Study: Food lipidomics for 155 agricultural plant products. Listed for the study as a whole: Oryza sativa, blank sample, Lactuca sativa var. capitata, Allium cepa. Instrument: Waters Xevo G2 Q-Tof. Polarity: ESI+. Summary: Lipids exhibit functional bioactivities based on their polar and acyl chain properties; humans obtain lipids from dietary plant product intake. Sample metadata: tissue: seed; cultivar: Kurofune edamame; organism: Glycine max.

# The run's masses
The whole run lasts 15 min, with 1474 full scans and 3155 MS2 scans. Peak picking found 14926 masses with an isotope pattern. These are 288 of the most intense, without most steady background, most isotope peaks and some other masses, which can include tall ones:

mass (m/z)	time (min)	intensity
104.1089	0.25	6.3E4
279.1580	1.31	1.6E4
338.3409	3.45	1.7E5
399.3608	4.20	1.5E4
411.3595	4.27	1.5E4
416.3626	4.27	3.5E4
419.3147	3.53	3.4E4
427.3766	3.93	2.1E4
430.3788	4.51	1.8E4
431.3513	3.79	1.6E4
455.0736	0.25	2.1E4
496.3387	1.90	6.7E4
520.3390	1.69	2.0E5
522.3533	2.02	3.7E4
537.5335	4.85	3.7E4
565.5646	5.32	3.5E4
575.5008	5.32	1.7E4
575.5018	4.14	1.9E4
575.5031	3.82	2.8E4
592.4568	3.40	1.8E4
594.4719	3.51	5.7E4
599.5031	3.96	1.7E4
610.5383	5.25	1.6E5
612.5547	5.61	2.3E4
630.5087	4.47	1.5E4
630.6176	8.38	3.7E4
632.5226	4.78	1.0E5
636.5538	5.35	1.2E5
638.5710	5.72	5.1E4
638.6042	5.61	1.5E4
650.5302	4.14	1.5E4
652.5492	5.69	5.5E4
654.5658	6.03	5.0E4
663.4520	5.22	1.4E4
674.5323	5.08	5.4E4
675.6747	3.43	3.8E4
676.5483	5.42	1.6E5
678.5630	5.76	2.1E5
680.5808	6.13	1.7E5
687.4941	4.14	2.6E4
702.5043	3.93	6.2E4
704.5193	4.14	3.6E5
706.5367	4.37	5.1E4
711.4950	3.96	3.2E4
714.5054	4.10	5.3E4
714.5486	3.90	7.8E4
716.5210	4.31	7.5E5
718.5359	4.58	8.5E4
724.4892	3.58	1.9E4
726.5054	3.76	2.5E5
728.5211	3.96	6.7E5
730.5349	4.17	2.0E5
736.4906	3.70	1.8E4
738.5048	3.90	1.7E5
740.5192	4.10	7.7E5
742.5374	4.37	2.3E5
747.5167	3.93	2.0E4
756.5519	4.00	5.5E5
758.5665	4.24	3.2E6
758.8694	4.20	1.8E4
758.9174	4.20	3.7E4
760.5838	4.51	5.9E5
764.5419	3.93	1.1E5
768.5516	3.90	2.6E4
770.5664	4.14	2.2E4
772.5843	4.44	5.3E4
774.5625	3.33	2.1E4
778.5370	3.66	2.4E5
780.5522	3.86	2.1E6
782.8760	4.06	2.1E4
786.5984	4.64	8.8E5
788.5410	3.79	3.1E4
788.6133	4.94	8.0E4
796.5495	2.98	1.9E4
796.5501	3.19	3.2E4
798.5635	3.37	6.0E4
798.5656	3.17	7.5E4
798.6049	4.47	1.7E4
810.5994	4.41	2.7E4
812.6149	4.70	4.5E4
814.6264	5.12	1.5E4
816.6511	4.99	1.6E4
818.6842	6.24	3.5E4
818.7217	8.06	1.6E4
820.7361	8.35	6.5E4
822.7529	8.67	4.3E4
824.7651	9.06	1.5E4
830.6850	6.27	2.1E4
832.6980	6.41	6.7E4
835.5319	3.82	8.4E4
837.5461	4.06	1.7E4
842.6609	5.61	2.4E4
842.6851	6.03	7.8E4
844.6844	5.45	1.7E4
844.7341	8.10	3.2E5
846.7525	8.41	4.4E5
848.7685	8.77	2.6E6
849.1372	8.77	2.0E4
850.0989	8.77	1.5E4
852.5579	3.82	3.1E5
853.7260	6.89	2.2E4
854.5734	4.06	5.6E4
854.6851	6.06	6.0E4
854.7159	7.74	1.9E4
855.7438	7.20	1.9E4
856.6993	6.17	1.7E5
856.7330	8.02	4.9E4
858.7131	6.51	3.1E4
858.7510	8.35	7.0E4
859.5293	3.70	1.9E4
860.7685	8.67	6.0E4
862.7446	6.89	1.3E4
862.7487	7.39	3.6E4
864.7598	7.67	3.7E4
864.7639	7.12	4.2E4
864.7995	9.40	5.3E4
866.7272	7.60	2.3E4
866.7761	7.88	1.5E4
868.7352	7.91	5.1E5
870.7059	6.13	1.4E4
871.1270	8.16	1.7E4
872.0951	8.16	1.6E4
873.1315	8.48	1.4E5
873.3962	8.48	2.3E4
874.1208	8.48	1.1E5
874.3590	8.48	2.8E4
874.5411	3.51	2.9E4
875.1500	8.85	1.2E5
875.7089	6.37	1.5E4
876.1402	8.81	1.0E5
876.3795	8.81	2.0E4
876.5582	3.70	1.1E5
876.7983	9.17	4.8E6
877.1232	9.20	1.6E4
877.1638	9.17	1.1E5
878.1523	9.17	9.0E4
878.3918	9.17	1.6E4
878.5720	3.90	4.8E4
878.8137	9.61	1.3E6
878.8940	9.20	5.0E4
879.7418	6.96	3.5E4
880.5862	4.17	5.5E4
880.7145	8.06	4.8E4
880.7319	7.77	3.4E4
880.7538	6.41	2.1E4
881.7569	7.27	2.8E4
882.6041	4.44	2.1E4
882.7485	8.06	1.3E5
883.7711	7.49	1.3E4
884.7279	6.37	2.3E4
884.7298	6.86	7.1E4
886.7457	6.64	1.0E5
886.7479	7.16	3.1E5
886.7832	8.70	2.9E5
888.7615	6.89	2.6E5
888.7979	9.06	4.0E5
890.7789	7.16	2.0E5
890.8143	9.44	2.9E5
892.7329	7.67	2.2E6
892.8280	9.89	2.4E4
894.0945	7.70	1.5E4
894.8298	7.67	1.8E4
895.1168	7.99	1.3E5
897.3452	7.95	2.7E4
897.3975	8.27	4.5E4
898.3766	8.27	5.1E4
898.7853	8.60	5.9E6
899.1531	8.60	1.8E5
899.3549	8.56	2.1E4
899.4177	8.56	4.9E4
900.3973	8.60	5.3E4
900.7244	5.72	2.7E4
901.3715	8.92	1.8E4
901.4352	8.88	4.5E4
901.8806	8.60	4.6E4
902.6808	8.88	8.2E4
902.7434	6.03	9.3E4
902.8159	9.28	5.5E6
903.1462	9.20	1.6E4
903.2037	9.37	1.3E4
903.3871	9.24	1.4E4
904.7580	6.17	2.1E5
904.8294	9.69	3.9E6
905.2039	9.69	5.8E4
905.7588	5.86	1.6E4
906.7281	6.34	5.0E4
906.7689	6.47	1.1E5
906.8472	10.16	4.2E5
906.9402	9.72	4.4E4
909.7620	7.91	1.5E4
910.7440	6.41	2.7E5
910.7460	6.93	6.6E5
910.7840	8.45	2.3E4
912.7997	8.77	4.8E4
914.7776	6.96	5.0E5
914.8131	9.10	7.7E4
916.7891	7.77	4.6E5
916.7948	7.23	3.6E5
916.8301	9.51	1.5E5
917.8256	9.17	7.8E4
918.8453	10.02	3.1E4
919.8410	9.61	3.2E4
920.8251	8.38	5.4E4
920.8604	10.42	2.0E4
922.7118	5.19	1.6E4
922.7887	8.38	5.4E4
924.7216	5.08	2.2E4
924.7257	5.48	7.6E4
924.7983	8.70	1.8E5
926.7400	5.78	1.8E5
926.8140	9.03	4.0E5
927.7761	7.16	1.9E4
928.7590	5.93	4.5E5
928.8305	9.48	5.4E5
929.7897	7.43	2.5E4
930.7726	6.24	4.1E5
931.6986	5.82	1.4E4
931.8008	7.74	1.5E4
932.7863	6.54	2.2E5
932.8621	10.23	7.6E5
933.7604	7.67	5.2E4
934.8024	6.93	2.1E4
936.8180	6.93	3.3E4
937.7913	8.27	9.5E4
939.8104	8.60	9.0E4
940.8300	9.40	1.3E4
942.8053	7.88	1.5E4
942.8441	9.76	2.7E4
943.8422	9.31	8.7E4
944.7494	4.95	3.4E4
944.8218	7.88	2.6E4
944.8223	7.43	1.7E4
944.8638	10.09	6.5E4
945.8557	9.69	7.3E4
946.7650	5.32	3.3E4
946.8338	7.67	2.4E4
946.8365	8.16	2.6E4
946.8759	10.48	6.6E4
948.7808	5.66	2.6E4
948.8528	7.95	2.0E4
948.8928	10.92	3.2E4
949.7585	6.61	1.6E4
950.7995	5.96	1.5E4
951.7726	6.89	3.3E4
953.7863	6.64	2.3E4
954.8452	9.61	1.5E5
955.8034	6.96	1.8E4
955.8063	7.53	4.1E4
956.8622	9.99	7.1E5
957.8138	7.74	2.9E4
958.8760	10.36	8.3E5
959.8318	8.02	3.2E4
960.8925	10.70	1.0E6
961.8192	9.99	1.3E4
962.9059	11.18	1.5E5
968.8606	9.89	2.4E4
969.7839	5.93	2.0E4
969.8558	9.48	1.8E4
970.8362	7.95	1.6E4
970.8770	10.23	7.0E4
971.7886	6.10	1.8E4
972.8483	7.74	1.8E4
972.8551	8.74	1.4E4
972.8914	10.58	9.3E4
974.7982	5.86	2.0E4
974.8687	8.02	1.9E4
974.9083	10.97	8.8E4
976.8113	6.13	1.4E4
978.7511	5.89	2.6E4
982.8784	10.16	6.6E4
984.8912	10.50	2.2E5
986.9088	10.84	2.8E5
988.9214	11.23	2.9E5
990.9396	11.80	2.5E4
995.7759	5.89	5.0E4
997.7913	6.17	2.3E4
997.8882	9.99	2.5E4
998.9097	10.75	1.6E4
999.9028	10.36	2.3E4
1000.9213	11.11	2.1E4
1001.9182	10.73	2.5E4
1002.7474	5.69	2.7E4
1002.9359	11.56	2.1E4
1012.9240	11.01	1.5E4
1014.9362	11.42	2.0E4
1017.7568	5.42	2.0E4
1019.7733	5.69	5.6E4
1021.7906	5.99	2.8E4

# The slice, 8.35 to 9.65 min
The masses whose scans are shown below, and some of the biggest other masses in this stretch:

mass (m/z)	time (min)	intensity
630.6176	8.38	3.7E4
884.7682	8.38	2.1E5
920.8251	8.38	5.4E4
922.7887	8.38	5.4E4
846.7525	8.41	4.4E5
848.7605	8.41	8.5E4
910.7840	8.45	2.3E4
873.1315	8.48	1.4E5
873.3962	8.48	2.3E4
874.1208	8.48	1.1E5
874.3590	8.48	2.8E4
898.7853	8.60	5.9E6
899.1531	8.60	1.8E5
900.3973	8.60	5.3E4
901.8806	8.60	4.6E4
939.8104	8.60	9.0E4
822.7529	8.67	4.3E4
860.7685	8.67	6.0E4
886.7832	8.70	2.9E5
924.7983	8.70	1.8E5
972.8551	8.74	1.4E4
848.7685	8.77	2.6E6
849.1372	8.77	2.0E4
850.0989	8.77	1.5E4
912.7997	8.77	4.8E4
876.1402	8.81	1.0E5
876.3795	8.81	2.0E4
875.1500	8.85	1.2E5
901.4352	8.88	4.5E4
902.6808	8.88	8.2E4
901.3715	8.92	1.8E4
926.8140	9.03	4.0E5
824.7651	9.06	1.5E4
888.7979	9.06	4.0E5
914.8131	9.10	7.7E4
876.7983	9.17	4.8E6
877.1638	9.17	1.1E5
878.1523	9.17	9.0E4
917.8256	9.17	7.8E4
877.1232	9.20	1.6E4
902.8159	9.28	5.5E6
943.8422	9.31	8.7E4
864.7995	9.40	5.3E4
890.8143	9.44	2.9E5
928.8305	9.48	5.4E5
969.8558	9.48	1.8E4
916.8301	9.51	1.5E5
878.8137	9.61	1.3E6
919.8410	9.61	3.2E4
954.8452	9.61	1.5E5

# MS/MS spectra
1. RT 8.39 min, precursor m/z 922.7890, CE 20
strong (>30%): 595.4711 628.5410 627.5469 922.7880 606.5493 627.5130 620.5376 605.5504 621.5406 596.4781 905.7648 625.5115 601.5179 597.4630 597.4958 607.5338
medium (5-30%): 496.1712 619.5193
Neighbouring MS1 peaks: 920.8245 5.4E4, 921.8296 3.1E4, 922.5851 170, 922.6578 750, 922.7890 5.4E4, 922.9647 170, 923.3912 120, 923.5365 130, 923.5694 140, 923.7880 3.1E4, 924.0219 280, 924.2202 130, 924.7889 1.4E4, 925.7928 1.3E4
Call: Mass differences fit NH3 to 905.7648. The ion is C59H104NO6+. Confidence 0.94. Likely class: Glycerolipids. This scan alone may not settle the call.

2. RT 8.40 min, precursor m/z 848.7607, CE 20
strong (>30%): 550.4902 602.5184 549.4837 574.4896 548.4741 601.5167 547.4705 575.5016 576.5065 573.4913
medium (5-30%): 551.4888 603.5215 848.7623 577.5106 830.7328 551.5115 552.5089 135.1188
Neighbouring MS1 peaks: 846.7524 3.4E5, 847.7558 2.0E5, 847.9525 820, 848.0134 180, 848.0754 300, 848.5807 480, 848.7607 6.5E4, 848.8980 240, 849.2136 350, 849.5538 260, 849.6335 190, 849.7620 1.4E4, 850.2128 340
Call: The ion is C53H100NO6+. What was isolated is the M+2 isotope of that ion.

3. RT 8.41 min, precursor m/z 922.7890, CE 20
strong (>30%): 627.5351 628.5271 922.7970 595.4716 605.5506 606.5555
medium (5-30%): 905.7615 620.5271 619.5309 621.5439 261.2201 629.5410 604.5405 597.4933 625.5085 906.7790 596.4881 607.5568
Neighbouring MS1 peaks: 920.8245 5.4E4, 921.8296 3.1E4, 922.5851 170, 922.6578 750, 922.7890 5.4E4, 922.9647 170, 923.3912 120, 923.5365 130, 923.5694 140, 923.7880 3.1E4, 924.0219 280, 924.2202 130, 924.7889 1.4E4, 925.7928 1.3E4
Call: Mass differences fit NH3 to 905.7615. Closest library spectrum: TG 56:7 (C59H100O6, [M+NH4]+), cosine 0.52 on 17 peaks; too weak to name it.

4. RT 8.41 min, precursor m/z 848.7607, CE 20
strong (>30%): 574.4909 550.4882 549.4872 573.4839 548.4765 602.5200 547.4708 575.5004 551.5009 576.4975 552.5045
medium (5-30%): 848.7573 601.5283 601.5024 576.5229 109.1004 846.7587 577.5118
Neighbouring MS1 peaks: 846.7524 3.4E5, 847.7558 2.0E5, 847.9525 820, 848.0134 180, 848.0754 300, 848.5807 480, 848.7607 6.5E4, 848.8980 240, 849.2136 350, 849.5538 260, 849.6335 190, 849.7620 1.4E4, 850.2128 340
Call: The ion is C53H100NO6+. What was isolated is the M+2 isotope of that ion.

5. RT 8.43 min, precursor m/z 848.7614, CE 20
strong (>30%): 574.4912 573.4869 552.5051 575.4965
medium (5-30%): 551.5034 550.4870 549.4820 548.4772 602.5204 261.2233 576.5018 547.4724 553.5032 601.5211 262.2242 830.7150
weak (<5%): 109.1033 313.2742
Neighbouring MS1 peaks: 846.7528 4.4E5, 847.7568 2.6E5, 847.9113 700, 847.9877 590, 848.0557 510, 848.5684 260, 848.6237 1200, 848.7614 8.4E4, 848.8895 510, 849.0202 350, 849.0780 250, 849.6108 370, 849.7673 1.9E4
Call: Best ion formula, uncertain: C53H100NO6+. What was isolated is the M+2 isotope of that ion.

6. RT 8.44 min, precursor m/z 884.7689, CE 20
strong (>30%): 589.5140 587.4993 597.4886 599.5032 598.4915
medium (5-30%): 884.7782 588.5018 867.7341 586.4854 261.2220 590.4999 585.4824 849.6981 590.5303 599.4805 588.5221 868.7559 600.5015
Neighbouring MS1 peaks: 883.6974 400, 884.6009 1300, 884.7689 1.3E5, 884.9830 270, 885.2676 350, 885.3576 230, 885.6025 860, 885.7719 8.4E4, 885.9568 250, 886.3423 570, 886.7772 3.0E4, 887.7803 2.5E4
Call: Fragment formulas: 599.5032 C39H67O4+, 597.4886 C39H65O4+, 586.4854 C37H64NO4+. The ion is C56H102NO6+.

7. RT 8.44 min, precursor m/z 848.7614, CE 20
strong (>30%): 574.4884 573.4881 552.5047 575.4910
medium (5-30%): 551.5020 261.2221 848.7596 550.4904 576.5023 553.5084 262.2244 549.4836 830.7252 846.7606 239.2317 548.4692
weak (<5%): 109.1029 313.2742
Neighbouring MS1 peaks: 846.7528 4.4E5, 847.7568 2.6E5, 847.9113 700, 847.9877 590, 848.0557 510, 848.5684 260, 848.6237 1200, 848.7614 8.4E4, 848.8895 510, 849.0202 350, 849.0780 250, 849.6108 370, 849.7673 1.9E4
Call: The ion is C53H100NO6+. What was isolated is the M+2 isotope of that ion.

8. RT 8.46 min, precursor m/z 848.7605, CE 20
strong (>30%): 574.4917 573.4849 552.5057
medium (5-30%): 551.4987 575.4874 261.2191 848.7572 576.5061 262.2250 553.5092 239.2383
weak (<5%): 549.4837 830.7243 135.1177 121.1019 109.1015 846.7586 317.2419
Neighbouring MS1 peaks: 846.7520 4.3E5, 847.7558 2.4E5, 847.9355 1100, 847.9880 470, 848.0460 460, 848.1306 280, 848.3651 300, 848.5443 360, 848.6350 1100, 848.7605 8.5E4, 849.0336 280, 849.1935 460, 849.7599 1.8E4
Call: The ion is C53H100NO6+. What was isolated is the M+2 isotope of that ion.

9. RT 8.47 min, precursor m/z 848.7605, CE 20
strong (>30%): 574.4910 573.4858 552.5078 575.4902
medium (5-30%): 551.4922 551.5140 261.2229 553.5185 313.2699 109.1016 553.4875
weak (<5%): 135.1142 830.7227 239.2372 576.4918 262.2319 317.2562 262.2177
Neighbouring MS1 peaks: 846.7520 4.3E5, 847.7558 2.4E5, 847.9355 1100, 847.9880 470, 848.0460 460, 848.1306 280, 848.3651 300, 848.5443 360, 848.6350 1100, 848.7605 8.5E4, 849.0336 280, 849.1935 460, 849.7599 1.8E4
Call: The ion is C53H100NO6+. What was isolated is the M+2 isotope of that ion.

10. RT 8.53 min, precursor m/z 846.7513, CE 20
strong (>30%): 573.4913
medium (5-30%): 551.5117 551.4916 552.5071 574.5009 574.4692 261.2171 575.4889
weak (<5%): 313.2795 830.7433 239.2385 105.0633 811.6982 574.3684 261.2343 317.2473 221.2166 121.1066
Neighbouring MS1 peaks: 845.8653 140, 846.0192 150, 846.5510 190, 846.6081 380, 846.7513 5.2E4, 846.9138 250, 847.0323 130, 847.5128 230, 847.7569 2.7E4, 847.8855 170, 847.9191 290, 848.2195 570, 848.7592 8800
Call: The ion is C53H100NO6+. This scan alone may not settle the call.

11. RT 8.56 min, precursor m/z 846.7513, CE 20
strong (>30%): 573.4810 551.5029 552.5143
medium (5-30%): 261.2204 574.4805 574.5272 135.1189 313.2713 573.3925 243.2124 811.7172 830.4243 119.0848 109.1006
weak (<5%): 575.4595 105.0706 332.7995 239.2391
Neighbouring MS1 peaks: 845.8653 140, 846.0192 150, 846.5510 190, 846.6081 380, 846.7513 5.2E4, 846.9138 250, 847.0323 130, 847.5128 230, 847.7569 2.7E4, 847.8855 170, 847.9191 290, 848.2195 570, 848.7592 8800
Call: The ion is C53H100NO6+. This scan alone may not settle the call.

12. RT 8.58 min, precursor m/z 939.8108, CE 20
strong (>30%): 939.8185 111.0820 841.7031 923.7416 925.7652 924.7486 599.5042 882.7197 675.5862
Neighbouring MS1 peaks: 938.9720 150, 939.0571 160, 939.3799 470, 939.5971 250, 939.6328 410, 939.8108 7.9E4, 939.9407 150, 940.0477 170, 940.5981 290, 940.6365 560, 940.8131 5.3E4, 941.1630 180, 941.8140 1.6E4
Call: The ion is C59H107N2O6+. Another ion of the same compound would help confirm this. Much of the strong signal is not assigned to this ion.

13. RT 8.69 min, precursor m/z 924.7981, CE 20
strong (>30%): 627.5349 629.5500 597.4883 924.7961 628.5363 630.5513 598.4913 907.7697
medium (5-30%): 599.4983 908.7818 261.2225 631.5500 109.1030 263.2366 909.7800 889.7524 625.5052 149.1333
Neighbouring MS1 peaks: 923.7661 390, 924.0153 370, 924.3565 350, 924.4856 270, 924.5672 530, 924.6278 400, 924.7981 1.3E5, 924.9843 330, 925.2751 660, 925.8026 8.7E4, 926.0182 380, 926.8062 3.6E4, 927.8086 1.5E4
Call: Fragments: 629.5500 C41H73O4+, 627.5349 C41H71O4+, 597.4883 C39H65O4+. triacylglycerol; TG 56:6; C59H102O6; [M+NH4]+. Only the total of carbons and double bonds is known.

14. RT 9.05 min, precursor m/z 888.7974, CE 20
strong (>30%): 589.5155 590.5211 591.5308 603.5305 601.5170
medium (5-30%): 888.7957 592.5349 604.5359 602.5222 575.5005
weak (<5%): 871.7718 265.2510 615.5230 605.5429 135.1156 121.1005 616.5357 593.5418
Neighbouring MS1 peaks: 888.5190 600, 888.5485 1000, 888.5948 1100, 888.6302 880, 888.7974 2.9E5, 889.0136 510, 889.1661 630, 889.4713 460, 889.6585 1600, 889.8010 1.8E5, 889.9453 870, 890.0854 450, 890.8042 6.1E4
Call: Assigned product ions: 601.5170 C39H69O4+, 589.5155 C38H69O4+, 575.5005 C37H67O4+. Lipid: TG 53:3 (C56H102O6, [M+NH4]+).

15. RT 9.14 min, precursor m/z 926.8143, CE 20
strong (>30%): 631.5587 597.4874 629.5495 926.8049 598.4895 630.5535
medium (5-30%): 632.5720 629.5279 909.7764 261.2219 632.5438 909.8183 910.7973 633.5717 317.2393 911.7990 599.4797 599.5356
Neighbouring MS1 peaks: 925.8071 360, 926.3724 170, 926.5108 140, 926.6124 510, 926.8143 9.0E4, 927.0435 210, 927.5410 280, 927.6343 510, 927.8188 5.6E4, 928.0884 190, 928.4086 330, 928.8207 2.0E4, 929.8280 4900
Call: Fragment formulas: 629.5495 C41H73O4+, 597.4874 C39H65O4+. Formula only (level 4): C59H104O6, [M+NH4]+.

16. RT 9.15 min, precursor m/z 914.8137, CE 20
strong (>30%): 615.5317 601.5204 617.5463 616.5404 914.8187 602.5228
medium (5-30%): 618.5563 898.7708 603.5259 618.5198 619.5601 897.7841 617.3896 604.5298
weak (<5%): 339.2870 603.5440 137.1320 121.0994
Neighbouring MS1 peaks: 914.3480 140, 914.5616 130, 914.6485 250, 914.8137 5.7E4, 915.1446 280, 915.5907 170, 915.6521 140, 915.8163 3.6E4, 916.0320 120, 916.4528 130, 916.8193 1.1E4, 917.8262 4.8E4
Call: Assigned product ions: 615.5317 C40H71O4+, 601.5204 C39H69O4+. Level 3: TG 55:4 | C58H104O6 | [M+NH4]+.

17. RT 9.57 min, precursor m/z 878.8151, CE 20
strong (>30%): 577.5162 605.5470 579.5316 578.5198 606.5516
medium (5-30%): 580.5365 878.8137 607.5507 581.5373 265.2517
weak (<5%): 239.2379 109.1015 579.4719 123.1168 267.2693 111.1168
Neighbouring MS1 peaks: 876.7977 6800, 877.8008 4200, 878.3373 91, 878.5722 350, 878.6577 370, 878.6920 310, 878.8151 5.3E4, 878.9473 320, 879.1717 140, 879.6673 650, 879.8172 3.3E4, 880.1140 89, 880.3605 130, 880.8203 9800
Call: Fragment formulas: 605.5470 C39H73O4+, 579.5316 C37H71O4+, 577.5162 C37H69O4+, 265.2517 C18H33O+. Lipid: TG 52:1 (C55H104O6, [M+NH4]+).

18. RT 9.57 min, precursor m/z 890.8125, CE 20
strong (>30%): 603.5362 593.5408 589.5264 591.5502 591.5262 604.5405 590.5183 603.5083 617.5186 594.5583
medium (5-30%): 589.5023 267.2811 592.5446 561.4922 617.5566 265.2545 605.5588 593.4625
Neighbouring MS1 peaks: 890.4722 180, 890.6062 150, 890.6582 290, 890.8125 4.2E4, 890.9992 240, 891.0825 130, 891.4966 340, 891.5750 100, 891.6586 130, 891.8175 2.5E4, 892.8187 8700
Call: The ion is C56H108NO6+. Confidence 0.95. Likely class: Glycerolipids.

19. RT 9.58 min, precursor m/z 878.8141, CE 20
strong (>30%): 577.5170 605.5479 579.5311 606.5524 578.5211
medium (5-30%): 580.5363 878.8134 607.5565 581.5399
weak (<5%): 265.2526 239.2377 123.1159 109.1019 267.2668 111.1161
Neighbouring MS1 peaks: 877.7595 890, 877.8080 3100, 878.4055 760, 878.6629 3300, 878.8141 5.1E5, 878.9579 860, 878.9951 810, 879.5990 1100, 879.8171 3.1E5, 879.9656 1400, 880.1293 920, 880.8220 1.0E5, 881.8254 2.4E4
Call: Assigned product ions: 605.5479 C39H73O4+, 577.5170 C37H69O4+, 265.2526 C18H33O+, 239.2377 C16H31O+. Level 3: TG 52:1 | C55H104O6 | [M+NH4]+.

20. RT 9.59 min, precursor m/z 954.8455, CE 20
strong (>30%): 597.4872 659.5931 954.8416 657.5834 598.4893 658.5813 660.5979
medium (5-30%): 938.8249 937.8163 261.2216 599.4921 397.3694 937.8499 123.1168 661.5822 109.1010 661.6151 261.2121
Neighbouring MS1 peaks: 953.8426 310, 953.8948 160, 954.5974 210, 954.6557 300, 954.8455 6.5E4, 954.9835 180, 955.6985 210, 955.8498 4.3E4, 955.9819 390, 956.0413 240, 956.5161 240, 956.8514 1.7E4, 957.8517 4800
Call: Fragment formulas: 937.8163 C61H109O6+, 657.5834 C43H77O4+, 597.4872 C39H65O4+. Level 3: TG 58:5 | C61H108O6 | [M+NH4]+.

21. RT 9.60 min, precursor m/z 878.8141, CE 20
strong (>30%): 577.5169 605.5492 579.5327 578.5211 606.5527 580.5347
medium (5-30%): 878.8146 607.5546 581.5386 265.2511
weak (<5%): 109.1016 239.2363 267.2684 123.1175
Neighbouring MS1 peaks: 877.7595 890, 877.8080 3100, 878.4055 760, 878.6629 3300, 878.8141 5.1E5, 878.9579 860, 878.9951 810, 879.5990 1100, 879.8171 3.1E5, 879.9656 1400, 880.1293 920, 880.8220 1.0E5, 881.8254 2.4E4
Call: Level 3: TG 52:1 | C55H104O6 | [M+NH4]+.

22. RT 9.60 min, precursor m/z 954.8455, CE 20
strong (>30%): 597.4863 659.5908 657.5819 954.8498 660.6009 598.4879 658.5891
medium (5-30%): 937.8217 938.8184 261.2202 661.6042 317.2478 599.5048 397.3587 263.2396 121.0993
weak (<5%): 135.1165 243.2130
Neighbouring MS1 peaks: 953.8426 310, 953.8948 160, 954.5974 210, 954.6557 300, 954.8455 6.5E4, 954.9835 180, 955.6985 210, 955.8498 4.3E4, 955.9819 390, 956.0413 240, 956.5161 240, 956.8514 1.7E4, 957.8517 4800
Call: Assigned product ions: 657.5819 C43H77O4+, 597.4863 C39H65O4+. triacylglycerol; TG 58:5; C61H108O6; [M+NH4]+.

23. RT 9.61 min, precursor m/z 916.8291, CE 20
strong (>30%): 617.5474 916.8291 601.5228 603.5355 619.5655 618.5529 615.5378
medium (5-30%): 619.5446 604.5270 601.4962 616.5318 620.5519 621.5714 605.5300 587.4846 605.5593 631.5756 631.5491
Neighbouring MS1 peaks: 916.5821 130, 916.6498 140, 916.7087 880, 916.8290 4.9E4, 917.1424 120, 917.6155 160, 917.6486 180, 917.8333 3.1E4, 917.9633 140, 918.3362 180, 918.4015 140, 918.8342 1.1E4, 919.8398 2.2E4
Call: Lipid: TG 55:3 (C58H106O6, [M+NH4]+).

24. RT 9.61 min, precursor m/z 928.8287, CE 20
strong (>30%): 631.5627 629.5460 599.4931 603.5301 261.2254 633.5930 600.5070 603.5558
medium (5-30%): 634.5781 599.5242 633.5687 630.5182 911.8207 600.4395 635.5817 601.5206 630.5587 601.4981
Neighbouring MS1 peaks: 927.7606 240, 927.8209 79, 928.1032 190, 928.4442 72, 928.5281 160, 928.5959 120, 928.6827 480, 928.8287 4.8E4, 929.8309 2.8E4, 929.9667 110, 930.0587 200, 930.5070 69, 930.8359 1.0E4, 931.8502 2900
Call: Fragments: 634.5781 C40H76NO4+, 631.5627 C41H75O4+, 603.5558 C36H75O6+. The ion is C59H110NO6+. Confidence 0.95. Likely class: Glycerolipids.

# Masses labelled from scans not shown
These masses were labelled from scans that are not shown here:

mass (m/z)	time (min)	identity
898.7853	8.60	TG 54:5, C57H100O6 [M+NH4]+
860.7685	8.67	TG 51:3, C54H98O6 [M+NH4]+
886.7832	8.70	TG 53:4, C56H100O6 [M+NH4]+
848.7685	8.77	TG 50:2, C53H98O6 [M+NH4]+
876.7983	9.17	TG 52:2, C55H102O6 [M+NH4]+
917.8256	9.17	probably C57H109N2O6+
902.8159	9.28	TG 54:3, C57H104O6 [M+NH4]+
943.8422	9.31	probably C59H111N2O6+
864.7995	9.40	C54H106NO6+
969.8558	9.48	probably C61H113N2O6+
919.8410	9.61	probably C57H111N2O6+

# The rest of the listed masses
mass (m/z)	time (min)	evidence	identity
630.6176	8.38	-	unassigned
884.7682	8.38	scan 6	probably C56H102NO6+
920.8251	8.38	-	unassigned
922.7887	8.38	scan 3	unassigned
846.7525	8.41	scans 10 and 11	probably C53H100NO6+
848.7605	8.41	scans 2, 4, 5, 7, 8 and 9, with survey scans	probably an isotope peak of 846.7525
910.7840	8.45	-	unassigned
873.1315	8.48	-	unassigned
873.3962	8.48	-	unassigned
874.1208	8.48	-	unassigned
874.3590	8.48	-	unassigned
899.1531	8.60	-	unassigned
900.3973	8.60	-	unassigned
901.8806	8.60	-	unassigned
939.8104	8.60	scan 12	probably C59H107N2O6+ (the spectrum may be mixed)
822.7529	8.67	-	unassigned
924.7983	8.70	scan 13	TG 56:6, C59H102O6 [M+NH4]+
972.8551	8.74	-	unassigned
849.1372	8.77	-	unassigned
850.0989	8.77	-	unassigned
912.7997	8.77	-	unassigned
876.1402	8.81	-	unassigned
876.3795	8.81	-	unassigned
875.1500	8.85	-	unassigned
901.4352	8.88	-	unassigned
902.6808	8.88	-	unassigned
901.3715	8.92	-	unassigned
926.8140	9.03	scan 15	probably C59H104O6 [M+NH4]+
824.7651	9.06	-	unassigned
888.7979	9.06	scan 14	TG 53:3, C56H102O6 [M+NH4]+
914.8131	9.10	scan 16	TG 55:4, C58H104O6 [M+NH4]+
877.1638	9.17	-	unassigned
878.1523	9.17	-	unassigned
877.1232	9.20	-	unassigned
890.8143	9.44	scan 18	C56H108NO6+
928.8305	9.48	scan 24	C59H110NO6+
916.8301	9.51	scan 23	TG 55:3, C58H106O6 [M+NH4]+
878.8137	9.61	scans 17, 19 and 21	TG 52:1, C55H104O6 [M+NH4]+
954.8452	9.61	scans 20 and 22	TG 58:5, C61H108O6 [M+NH4]+